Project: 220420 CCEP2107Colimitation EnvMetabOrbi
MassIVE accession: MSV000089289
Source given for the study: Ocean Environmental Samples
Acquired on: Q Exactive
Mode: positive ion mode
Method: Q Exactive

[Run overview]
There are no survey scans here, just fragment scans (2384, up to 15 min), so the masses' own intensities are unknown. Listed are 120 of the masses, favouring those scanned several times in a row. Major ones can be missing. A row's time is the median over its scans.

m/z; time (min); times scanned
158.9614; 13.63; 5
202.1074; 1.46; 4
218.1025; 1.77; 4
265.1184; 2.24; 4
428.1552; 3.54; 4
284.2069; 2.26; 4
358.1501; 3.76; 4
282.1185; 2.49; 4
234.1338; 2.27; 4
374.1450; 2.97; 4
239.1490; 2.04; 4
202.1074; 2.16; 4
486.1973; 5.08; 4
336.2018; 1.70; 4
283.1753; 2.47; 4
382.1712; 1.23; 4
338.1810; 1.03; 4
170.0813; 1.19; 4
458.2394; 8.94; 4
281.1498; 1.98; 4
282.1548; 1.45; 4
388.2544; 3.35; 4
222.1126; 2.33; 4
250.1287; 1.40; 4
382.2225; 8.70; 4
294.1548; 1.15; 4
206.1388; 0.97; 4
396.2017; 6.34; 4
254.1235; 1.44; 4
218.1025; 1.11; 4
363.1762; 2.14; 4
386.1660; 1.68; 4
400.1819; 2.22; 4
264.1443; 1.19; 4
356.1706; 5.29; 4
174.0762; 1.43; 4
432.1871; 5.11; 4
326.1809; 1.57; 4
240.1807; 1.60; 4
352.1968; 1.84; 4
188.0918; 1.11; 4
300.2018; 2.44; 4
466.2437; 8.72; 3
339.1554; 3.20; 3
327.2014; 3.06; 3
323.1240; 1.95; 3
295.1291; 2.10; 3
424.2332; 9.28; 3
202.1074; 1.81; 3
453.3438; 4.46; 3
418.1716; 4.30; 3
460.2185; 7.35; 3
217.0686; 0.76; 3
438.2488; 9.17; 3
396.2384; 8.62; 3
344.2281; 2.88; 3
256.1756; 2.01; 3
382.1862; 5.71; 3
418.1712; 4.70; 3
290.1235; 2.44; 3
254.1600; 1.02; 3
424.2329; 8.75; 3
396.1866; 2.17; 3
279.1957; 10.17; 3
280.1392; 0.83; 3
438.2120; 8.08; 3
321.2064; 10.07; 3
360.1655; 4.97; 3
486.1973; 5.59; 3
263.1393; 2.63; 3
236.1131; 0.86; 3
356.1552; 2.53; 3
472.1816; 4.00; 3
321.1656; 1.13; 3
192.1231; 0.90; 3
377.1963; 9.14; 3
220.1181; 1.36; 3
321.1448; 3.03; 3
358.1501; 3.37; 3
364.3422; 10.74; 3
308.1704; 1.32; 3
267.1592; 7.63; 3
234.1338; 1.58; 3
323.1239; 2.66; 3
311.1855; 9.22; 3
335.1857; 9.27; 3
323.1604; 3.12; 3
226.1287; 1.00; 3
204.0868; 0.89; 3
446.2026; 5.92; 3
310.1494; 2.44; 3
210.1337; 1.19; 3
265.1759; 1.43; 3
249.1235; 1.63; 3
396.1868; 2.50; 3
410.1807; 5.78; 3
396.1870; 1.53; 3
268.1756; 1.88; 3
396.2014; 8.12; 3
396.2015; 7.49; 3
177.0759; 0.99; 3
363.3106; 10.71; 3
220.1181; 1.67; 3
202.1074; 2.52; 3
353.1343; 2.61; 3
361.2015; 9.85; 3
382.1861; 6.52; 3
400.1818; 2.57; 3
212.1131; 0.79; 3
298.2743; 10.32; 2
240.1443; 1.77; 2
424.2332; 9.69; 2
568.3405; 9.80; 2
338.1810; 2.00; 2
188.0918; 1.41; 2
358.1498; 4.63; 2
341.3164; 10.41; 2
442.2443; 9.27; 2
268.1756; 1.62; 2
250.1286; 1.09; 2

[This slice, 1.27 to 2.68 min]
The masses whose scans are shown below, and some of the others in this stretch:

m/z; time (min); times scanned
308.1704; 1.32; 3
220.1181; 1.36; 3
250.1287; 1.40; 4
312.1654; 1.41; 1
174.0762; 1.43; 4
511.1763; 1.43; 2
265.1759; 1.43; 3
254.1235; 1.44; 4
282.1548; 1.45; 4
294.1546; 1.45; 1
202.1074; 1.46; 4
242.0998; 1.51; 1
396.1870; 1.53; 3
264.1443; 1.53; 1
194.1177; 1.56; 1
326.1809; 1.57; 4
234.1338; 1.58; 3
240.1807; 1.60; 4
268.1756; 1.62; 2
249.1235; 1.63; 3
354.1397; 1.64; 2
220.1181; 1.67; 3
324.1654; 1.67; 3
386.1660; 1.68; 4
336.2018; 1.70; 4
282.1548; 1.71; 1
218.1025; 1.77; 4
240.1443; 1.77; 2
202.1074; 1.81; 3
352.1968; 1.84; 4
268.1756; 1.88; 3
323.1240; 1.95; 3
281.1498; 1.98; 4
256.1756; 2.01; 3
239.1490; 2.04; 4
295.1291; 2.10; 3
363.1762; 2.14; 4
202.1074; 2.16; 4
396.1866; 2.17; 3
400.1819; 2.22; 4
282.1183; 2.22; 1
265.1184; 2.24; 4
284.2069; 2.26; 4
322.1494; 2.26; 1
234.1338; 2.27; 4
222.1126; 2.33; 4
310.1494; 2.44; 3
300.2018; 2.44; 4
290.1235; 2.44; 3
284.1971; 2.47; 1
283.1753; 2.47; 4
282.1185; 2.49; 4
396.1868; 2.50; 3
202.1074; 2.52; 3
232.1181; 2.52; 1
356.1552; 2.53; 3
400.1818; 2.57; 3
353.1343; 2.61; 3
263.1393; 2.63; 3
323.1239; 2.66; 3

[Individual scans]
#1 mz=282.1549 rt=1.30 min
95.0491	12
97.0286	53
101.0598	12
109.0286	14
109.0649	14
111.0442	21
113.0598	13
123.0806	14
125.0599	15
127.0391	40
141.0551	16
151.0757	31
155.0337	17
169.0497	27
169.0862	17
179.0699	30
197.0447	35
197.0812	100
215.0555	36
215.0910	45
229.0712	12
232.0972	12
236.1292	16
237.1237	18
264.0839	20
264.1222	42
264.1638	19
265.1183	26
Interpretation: Tentative composition C11H24NO7+. Estimated probability 0.76.
Annotated peaks:
  95.0491 = C6H7O+
  97.0286 = C5H5O2+
  101.0598 = C5H9O2+
  109.0286 = C6H5O2+
  109.0649 = C7H9O+
  111.0442 = C6H7O2+
  113.0598 = C6H9O2+
  123.0806 = C8H11O+
  125.0599 = C7H9O2+
  127.0391 = C6H7O3+
  141.0551 = C7H9O3+
  151.0757 = C9H11O2+
  155.0337 = C7H7O4+
  169.0497 = C8H9O4+
  169.0862 = C9H13O3+
  179.0699 = C10H11O3+
  197.0812 = C10H13O4+
  215.0910 = C10H15O5+

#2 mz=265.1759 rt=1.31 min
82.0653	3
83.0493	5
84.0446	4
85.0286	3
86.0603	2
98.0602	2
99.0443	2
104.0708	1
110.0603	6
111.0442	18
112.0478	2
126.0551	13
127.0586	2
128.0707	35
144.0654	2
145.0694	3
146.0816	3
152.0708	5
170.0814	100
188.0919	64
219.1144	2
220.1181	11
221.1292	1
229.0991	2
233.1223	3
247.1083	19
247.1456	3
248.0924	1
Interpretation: C11H25N2O5+; most likely C11H21NO5 as [M+NH4]+. No structure assigned. Estimated probability 0.83.
Annotated peaks:
  83.0493 = C5H7O+
  110.0603 = C6H8NO+
  111.0442 = C6H7O2+
  126.0551 = C6H8NO2+
  128.0707 = C6H10NO2+
  152.0708 = C8H10NO2+
  170.0814 = C8H12NO3+
  188.0919 = C8H14NO4+
  220.1181 = C9H18NO5+

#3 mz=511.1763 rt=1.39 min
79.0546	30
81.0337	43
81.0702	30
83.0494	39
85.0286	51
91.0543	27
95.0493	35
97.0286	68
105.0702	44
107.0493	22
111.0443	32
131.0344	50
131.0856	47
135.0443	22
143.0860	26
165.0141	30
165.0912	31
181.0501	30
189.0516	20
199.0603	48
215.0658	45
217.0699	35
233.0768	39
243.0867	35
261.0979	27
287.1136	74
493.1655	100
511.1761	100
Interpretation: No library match. Tentative formulas, best first: C21H36O10PS+ 0.10. Losses from the precursor: H2O to 493.1655. Low-mass fragments fit 165.0912 C10H13O2+, 143.0860 C11H11+, 131.0856 C10H11+, 131.0344 C5H7O4+, 111.0443 C6H7O2+, 107.0493 C7H7O+, 105.0702 C8H9+, 97.0286 C5H5O2+, 95.0493 C6H7O+, 91.0543 C7H7+, 85.0286 C4H5O2+, 83.0494 C5H7O+, 81.0702 C6H9+, 81.0337 C5H5O+, 79.0546 C6H7+. Commonly read as 91.0543 (benzyl or tropylium), though other structures fit.

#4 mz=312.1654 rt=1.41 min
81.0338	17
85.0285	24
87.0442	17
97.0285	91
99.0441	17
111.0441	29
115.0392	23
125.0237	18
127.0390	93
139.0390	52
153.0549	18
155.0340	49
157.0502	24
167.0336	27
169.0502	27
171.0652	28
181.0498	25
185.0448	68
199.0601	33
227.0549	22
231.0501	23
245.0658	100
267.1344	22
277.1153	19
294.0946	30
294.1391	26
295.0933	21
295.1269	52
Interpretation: Tentative composition C12H26NO8+. Another ion of the same compound would help confirm this. Estimated probability 0.82.
Annotated peaks:
  81.0338 = C5H5O+
  85.0285 = C4H5O2+
  87.0442 = C4H7O2+
  97.0285 = C5H5O2+
  99.0441 = C5H7O2+
  111.0441 = C6H7O2+
  115.0392 = C5H7O3+
  125.0237 = C6H5O3+
  127.0390 = C6H7O3+
  139.0390 = C7H7O3+
  153.0549 = C8H9O3+
  155.0340 = C7H7O4+
  157.0502 = C7H9O4+
  167.0336 = C8H7O4+
  169.0502 = C8H9O4+
  171.0652 = C8H11O4+
  181.0498 = C9H9O4+
  199.0601 = C9H11O5+

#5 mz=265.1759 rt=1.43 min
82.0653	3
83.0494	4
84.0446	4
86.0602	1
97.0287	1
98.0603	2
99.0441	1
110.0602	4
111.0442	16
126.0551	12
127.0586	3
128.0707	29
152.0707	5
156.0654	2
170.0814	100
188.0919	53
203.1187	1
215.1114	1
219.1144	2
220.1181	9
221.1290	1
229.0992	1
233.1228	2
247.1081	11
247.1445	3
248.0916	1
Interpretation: C11H25N2O5+; most likely C11H21NO5 as [M+NH4]+. No structure assigned. Estimated probability 0.84.
Annotated peaks:
  83.0494 = C5H7O+
  110.0602 = C6H8NO+
  111.0442 = C6H7O2+
  126.0551 = C6H8NO2+
  128.0707 = C6H10NO2+
  152.0707 = C8H10NO2+
  170.0814 = C8H12NO3+
  188.0919 = C8H14NO4+
  220.1181 = C9H18NO5+

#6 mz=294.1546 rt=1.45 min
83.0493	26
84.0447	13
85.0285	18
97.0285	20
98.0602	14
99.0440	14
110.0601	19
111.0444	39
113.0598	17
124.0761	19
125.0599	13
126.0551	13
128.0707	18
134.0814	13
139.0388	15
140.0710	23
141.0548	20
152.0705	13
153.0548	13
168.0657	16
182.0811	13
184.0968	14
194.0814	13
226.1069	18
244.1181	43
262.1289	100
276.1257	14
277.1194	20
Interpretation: C12H24NO7+; most likely C12H23NO7 as [M+H]+. No structure assigned. Estimated probability 0.90.
Annotated peaks:
  83.0493 = C5H7O+
  84.0447 = C4H6NO+
  85.0285 = C4H5O2+
  97.0285 = C5H5O2+
  98.0602 = C5H8NO+
  99.0440 = C5H7O2+
  110.0601 = C6H8NO+
  111.0444 = C6H7O2+
  113.0598 = C6H9O2+
  124.0761 = C7H10NO+
  125.0599 = C7H9O2+
  126.0551 = C6H8NO2+
  128.0707 = C6H10NO2+
  134.0814 = C5H12NO3+
  139.0388 = C7H7O3+
  140.0710 = C7H10NO2+
  141.0548 = C7H9O3+
  152.0705 = C8H10NO2+
  153.0548 = C8H9O3+
  182.0811 = C9H12NO3+
  184.0968 = C9H14NO3+
  194.0814 = C10H12NO3+
  226.1069 = C11H16NO4+
  244.1181 = C11H18NO5+
  262.1289 = C11H20NO6+

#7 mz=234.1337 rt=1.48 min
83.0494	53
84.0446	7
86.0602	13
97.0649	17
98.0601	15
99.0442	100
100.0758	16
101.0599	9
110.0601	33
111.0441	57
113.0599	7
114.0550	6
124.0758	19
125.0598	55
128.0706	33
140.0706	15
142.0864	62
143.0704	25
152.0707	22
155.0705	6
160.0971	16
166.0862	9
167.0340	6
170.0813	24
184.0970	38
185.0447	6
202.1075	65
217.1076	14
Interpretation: Tentatively N-(4-hydroxy-2,5-dimethoxy-6-methyloxan-3-yl)acetamide, COC1OC(C)C(OC)C(O)C1NC(C)=O or a related isomer (C10H19NO5, [M+H]+). Estimated probability 0.51. Class: Organooxygen compounds.
Annotated peaks:
  83.0494 = C5H7O+
  84.0446 = C4H6NO+
  86.0602 = C4H8NO+
  97.0649 = C6H9O+
  98.0601 = C5H8NO+
  99.0442 = C5H7O2+
  100.0758 = C5H10NO+
  101.0599 = C5H9O2+
  110.0601 = C6H8NO+
  111.0441 = C6H7O2+
  113.0599 = C6H9O2+
  114.0550 = C5H8NO2+
  124.0758 = C7H10NO+
  125.0598 = C7H9O2+
  128.0706 = C6H10NO2+
  140.0706 = C7H10NO2+
  142.0864 = C7H12NO2+
  143.0704 = C7H11O3+
  152.0707 = C8H10NO2+
  155.0705 = C8H11O3+
  160.0971 = C7H14NO3+
  166.0862 = C9H12NO2+
  170.0813 = C8H12NO3+
  184.0970 = C9H14NO3+
  202.1075 = C9H16NO4+
  217.1076 = C10H17O5+

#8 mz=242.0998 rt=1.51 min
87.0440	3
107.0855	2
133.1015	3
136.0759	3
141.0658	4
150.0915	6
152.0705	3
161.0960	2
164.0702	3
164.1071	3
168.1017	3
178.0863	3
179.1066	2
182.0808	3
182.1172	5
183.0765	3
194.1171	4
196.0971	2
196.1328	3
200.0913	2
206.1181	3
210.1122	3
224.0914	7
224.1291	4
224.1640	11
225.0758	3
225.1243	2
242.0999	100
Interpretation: Tentative composition C9H17NNaO5+. Another ion of the same compound would help confirm this.

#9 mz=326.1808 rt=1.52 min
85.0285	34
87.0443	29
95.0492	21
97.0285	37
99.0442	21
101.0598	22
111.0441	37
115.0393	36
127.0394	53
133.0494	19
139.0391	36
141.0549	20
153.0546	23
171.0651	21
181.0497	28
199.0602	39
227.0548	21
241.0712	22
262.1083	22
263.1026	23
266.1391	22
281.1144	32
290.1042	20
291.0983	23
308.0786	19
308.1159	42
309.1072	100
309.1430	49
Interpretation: Tentative composition C13H28NO8+. This spectrum alone may not be enough to confirm it. Estimated probability 0.74.
Annotated peaks:
  85.0285 = C4H5O2+
  87.0443 = C4H7O2+
  95.0492 = C6H7O+
  97.0285 = C5H5O2+
  99.0442 = C5H7O2+
  101.0598 = C5H9O2+
  111.0441 = C6H7O2+
  115.0393 = C5H7O3+
  127.0394 = C6H7O3+
  133.0494 = C5H9O4+
  139.0391 = C7H7O3+
  141.0549 = C7H9O3+
  153.0546 = C8H9O3+
  171.0651 = C8H11O4+
Structure candidates for C13H27NO8 [M+H]+, most likely first:
  41% NC(=O)OCCOCCOCCOCCOCCOCCO
  59% something else

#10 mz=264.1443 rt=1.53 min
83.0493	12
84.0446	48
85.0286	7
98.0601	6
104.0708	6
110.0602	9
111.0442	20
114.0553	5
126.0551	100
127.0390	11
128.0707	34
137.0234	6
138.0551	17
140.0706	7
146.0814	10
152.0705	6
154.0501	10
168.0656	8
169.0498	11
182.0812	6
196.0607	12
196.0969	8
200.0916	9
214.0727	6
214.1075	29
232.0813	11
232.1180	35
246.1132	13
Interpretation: C11H22NO6+; most likely C11H21NO6 as [M+H]+. No structure assigned. Estimated probability 0.85.
Annotated peaks:
  83.0493 = C5H7O+
  84.0446 = C4H6NO+
  85.0286 = C4H5O2+
  98.0601 = C5H8NO+
  104.0708 = C4H10NO2+
  110.0602 = C6H8NO+
  111.0442 = C6H7O2+
  114.0553 = C5H8NO2+
  126.0551 = C6H8NO2+
  127.0390 = C6H7O3+
  128.0707 = C6H10NO2+
  137.0234 = C7H5O3+
  138.0551 = C7H8NO2+
  140.0706 = C7H10NO2+
  146.0814 = C6H12NO3+
  152.0705 = C8H10NO2+
  168.0656 = C8H10NO3+
  169.0498 = C8H9O4+
  182.0812 = C9H12NO3+
  196.0969 = C10H14NO3+
  200.0916 = C9H14NO4+
  214.1075 = C10H16NO4+
  232.1180 = C10H18NO5+

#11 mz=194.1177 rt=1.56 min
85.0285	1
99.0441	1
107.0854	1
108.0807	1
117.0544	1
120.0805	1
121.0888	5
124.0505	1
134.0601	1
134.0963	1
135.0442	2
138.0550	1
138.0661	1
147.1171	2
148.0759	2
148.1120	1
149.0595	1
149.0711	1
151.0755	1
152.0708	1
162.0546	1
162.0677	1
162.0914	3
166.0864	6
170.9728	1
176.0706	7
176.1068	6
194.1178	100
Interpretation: C11H16NO2+; most likely C11H15NO2 as [M+H]+. No structure assigned. Estimated probability 0.87.
Annotated peaks:
  85.0285 = C4H5O2+
  99.0441 = C5H7O2+
  107.0854 = C8H11+
  108.0807 = C7H10N+
  120.0805 = C8H10N+
  121.0888 = C8H11N+•
  134.0601 = C8H8NO+
  134.0963 = C9H12N+
  135.0442 = C8H7O2+
  138.0550 = C7H8NO2+
  148.0759 = C9H10NO+
  148.1120 = C10H14N+
  149.0595 = C9H9O2+
  151.0755 = C9H11O2+
  152.0708 = C8H10NO2+
  162.0914 = C10H12NO+
  166.0864 = C9H12NO2+
  176.1068 = C11H14NO+
  194.1178 = C11H16NO2+ (precursor)

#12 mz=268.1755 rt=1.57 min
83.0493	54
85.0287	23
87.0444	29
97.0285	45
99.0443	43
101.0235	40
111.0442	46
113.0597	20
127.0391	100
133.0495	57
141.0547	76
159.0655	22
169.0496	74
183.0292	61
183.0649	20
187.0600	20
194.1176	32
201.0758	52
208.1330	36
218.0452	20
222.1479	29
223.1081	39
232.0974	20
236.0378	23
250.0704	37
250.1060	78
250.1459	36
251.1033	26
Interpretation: Tentative composition C11H26NO6+. This spectrum alone may not be enough to confirm it.

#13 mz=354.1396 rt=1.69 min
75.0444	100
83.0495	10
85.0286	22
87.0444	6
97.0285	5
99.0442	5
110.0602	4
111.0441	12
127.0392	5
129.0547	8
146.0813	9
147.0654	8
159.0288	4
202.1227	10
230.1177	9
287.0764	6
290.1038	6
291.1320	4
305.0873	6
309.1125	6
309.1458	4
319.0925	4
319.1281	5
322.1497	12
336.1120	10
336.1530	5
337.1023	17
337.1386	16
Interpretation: C13H24NO10+; most likely C13H20O10 as [M+NH4]+. No structure assigned. Estimated probability 0.87.
Annotated peaks:
  75.0444 = C3H7O2+
  83.0495 = C5H7O+
  85.0286 = C4H5O2+
  87.0444 = C4H7O2+
  97.0285 = C5H5O2+
  99.0442 = C5H7O2+
  111.0441 = C6H7O2+
  127.0392 = C6H7O3+
  129.0547 = C6H9O3+
  147.0654 = C6H11O4+
  159.0288 = C6H7O5+
  287.0764 = C12H15O8+
  305.0873 = C12H17O9+

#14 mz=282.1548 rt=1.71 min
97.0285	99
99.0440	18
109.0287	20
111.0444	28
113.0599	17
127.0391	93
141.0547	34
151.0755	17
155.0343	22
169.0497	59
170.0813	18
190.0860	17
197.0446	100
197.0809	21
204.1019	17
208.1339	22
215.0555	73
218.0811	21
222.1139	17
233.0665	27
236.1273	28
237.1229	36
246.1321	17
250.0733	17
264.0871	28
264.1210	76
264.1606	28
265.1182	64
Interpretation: Tentative composition C11H24NO7+. A better scan would help confirm this. Estimated probability 0.75.
Annotated peaks:
  97.0285 = C5H5O2+
  99.0440 = C5H7O2+
  109.0287 = C6H5O2+
  111.0444 = C6H7O2+
  113.0599 = C6H9O2+
  127.0391 = C6H7O3+
  141.0547 = C7H9O3+
  151.0755 = C9H11O2+
  155.0343 = C7H7O4+
  169.0497 = C8H9O4+
  170.0813 = C8H12NO3+
  197.0809 = C10H13O4+

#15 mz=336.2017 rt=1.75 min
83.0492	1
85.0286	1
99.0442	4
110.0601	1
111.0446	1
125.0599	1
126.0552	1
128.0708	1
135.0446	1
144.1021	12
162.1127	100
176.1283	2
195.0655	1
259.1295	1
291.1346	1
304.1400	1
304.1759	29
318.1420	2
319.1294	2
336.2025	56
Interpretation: C15H30NO7+; most likely C15H29NO7 as [M+H]+. No structure assigned. Estimated probability 0.73.
Annotated peaks:
  144.1021 = C7H14NO2+
  162.1127 = C7H16NO3+
  304.1759 = C14H26NO6+
  336.2025 = C15H30NO7+ (precursor)

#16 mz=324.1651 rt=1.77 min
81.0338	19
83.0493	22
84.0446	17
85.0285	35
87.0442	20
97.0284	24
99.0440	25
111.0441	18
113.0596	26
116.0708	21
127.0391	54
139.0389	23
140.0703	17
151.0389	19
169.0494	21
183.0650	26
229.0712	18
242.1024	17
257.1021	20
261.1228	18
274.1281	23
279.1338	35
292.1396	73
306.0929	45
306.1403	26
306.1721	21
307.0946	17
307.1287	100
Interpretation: Tentative composition C13H26NO8+. Another ion of the same compound would help confirm this. Estimated probability 0.58.
Annotated peaks:
  81.0338 = C5H5O+
  83.0493 = C5H7O+
  84.0446 = C4H6NO+
  85.0285 = C4H5O2+
  87.0442 = C4H7O2+
  97.0284 = C5H5O2+
  99.0440 = C5H7O2+
  111.0441 = C6H7O2+
  113.0596 = C6H9O2+
  116.0708 = C5H10NO2+
  127.0391 = C6H7O3+
  139.0389 = C7H7O3+
  140.0703 = C7H10NO2+
  151.0389 = C8H7O3+
  169.0494 = C8H9O4+
  229.0712 = C10H13O6+
  242.1024 = C11H16NO5+
  257.1021 = C12H17O6+
  274.1281 = C12H20NO6+
  292.1396 = C12H22NO7+

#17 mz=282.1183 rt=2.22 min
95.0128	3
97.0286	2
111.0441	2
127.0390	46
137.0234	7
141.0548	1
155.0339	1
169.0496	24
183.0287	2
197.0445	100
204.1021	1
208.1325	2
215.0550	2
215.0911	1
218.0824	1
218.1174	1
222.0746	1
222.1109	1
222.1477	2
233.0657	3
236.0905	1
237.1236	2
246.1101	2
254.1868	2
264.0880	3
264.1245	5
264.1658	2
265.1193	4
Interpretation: C10H20NO8+; most likely C10H16O8 as [M+NH4]+. No structure assigned. Estimated probability 0.88.
Annotated peaks:
  127.0390 = C6H7O3+
  137.0234 = C7H5O3+
  169.0496 = C8H9O4+
  197.0445 = C9H9O5+

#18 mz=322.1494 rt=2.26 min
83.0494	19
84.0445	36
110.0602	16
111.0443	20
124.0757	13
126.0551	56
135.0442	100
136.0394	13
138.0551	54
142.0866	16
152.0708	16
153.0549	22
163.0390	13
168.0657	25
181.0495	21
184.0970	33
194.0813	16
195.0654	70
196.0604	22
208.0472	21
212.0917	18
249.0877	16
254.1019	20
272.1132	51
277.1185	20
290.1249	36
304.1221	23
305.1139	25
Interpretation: C13H24NO8+; most likely C13H23NO8 as [M+H]+. No structure assigned. Estimated probability 0.90.
Annotated peaks:
  83.0494 = C5H7O+
  84.0445 = C4H6NO+
  110.0602 = C6H8NO+
  111.0443 = C6H7O2+
  124.0757 = C7H10NO+
  126.0551 = C6H8NO2+
  135.0442 = C8H7O2+
  136.0394 = C7H6NO2+
  138.0551 = C7H8NO2+
  142.0866 = C7H12NO2+
  152.0708 = C8H10NO2+
  153.0549 = C8H9O3+
  163.0390 = C9H7O3+
  168.0657 = C8H10NO3+
  184.0970 = C9H14NO3+
  194.0813 = C10H12NO3+
  195.0654 = C10H11O4+
  212.0917 = C10H14NO4+
  254.1019 = C12H16NO5+
  272.1132 = C12H18NO6+

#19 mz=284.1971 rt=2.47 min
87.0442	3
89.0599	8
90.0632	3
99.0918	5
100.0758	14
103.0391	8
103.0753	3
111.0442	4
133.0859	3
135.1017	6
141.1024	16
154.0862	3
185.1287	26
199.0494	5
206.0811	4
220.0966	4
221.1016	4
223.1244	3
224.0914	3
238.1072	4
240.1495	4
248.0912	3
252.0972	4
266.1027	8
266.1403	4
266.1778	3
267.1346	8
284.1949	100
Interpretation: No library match. Tentative formulas, best first: C14H26N3O3+ 0.22. Low-mass fragments fit 154.0862 C8H12NO2+, 141.1024 C7H13N2O+, 135.1017 C6H15O3+, 133.0859 C6H13O3+, 111.0442 C6H7O2+, 103.0753 C5H11O2+, 103.0391 C4H7O3+, 100.0758 C5H10NO+, 99.0918 C5H11N2+, 89.0599 C4H9O2+, 87.0442 C4H7O2+. Commonly read as 89.0599 (polyethylene glycol unit), though other structures fit.

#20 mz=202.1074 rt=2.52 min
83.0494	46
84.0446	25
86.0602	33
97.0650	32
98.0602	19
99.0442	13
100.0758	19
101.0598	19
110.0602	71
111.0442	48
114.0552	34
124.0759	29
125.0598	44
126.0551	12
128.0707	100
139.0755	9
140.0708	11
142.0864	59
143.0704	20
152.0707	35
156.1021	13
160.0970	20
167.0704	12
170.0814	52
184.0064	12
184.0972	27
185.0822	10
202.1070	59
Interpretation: The ion is C9H16NO4+. Estimated probability 1.00.
Annotated peaks:
  83.0494 = C5H7O+
  84.0446 = C4H6NO+
  86.0602 = C4H8NO+
  97.0650 = C6H9O+
  98.0602 = C5H8NO+
  99.0442 = C5H7O2+
  100.0758 = C5H10NO+
  101.0598 = C5H9O2+
  110.0602 = C6H8NO+
  111.0442 = C6H7O2+
  114.0552 = C5H8NO2+
  124.0759 = C7H10NO+
  125.0598 = C7H9O2+
  126.0551 = C6H8NO2+
  128.0707 = C6H10NO2+
  139.0755 = C8H11O2+
  140.0708 = C7H10NO2+
  142.0864 = C7H12NO2+
  143.0704 = C7H11O3+
  152.0707 = C8H10NO2+
  156.1021 = C8H14NO2+
  160.0970 = C7H14NO3+
  167.0704 = C9H11O3+
  170.0814 = C8H12NO3+
  184.0972 = C9H14NO3+
  202.1070 = C9H16NO4+ (precursor)

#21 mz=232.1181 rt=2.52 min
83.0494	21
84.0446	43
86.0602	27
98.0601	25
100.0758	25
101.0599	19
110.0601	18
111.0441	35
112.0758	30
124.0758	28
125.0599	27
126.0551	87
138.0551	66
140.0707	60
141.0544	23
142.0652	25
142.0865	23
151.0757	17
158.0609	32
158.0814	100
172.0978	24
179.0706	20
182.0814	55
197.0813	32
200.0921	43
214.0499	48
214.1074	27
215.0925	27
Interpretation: The ion is C10H18NO5+. Estimated probability 1.00.
Annotated peaks:
  83.0494 = C5H7O+
  84.0446 = C4H6NO+
  86.0602 = C4H8NO+
  98.0601 = C5H8NO+
  100.0758 = C5H10NO+
  101.0599 = C5H9O2+
  110.0601 = C6H8NO+
  111.0441 = C6H7O2+
  112.0758 = C6H10NO+
  124.0758 = C7H10NO+
  125.0599 = C7H9O2+
  126.0551 = C6H8NO2+
  138.0551 = C7H8NO2+
  140.0707 = C7H10NO2+
  141.0544 = C7H9O3+
  142.0652 = C10H8N+
  142.0865 = C7H12NO2+
  151.0757 = C9H11O2+
  158.0814 = C7H12NO3+
  172.0978 = C8H14NO3+
  179.0706 = C10H11O3+
  182.0814 = C9H12NO3+
  197.0813 = C10H13O4+
  200.0921 = C9H14NO4+
  214.1074 = C10H16NO4+
  215.0925 = C10H15O5+

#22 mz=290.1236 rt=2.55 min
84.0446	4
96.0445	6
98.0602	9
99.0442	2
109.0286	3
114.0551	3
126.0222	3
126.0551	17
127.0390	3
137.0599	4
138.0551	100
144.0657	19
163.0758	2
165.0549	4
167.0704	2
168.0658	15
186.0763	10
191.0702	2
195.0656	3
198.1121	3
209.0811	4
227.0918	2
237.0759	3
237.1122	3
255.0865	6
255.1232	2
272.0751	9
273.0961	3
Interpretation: The ion is C12H20NO7+. Estimated probability 1.00.
Annotated peaks:
  84.0446 = C4H6NO+
  96.0445 = C5H6NO+
  98.0602 = C5H8NO+
  126.0551 = C6H8NO2+
  138.0551 = C7H8NO2+
  144.0657 = C6H10NO3+
  168.0658 = C8H10NO3+
  186.0763 = C8H12NO4+
  209.0811 = C11H13O4+
  255.0865 = C12H15O6+

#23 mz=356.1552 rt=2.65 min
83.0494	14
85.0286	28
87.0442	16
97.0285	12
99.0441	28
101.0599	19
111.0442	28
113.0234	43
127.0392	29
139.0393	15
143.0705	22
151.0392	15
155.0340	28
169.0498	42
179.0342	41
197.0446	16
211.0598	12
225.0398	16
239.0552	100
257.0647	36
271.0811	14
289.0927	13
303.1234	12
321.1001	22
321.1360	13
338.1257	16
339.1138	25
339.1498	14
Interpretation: C13H26NO10+; most likely C13H22O10 as [M+NH4]+. No structure assigned. Estimated probability 0.88.
Annotated peaks:
  83.0494 = C5H7O+
  85.0286 = C4H5O2+
  87.0442 = C4H7O2+
  97.0285 = C5H5O2+
  99.0441 = C5H7O2+
  101.0599 = C5H9O2+
  111.0442 = C6H7O2+
  113.0234 = C5H5O3+
  127.0392 = C6H7O3+
  139.0393 = C7H7O3+
  143.0705 = C7H11O3+
  151.0392 = C8H7O3+
  155.0340 = C7H7O4+
  169.0498 = C8H9O4+
  179.0342 = C9H7O4+
  211.0598 = C10H11O5+
  225.0398 = C10H9O6+
  239.0552 = C11H11O6+
  271.0811 = C12H15O7+
  289.0927 = C12H17O8+

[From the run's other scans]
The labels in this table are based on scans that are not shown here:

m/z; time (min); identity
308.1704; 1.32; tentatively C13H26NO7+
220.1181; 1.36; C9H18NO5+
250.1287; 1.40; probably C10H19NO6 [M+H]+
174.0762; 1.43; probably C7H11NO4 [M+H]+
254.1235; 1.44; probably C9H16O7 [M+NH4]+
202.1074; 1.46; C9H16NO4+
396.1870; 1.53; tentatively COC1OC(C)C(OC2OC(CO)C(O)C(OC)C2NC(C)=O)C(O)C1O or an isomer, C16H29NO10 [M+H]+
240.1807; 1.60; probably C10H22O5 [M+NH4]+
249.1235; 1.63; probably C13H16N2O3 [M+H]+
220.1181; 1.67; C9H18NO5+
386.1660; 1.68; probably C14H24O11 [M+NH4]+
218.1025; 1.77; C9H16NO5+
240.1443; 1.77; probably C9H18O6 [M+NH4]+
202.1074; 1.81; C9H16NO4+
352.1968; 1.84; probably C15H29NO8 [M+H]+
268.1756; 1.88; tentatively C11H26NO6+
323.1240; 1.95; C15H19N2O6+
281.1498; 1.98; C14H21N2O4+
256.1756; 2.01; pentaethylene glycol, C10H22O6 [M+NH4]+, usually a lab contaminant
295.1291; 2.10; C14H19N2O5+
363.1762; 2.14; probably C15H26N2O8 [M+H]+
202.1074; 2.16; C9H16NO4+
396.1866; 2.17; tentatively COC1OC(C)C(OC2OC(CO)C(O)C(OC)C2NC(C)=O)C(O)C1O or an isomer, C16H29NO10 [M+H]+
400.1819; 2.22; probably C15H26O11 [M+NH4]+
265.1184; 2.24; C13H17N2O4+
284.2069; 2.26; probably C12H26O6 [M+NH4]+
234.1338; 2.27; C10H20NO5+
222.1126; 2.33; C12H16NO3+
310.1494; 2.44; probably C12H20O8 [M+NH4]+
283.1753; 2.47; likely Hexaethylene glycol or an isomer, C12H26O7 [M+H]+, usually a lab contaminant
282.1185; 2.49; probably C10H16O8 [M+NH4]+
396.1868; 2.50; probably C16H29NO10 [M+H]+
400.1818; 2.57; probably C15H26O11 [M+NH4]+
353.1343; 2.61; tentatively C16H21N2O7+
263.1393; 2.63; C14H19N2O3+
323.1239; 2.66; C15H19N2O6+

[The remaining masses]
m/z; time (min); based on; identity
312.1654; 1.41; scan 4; tentatively C12H26NO8+
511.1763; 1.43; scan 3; not assigned
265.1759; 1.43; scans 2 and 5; probably C11H21NO5 [M+NH4]+
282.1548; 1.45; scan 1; tentatively C11H24NO7+
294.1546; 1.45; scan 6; probably C12H23NO7 [M+H]+
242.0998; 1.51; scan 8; tentatively C9H17NNaO5+
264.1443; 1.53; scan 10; probably C11H21NO6 [M+H]+
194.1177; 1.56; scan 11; probably C11H15NO2 [M+H]+
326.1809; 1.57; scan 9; tentatively C13H28NO8+
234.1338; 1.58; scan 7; tentatively N-(4-hydroxy-2,5-dimethoxy-6-methyloxan-3-yl)acetamide or an isomer, C10H19NO5 [M+H]+
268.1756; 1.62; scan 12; tentatively C11H26NO6+
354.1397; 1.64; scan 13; probably C13H20O10 [M+NH4]+
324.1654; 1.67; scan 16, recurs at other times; tentatively C13H26NO8+ (perhaps background, or a peak's tail)
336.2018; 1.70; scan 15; probably C15H29NO7 [M+H]+
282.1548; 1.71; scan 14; tentatively C11H24NO7+
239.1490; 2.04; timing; probably [M+H]+ of the molecule that gives 256.1756 (pentaethylene glycol), usually a lab contaminant
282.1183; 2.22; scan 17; probably C10H16O8 [M+NH4]+
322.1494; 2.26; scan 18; probably C13H23NO8 [M+H]+
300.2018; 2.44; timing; probably [M+NH4]+ of the molecule that gives 283.1753 (likely Hexaethylene glycol or an isomer), usually a lab contaminant
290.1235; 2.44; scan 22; C12H20NO7+
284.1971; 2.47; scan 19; not assigned
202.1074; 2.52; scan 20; C9H16NO4+
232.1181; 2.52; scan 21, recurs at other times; C10H18NO5+ (perhaps background, or a peak's tail)
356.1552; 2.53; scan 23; probably C13H22O10 [M+NH4]+

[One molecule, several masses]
- At 2.01 min, 2 masses probably come from one molecule, pentaethylene glycol (C10H22O6), usually a lab contaminant: 256.1756 [M+NH4]+ and 239.1490 [M+H]+.
- At 2.47 min, 2 masses probably come from one molecule, likely Hexaethylene glycol or an isomer (C12H26O7), usually a lab contaminant: 283.1753 [M+H]+ and 300.2018 [M+NH4]+.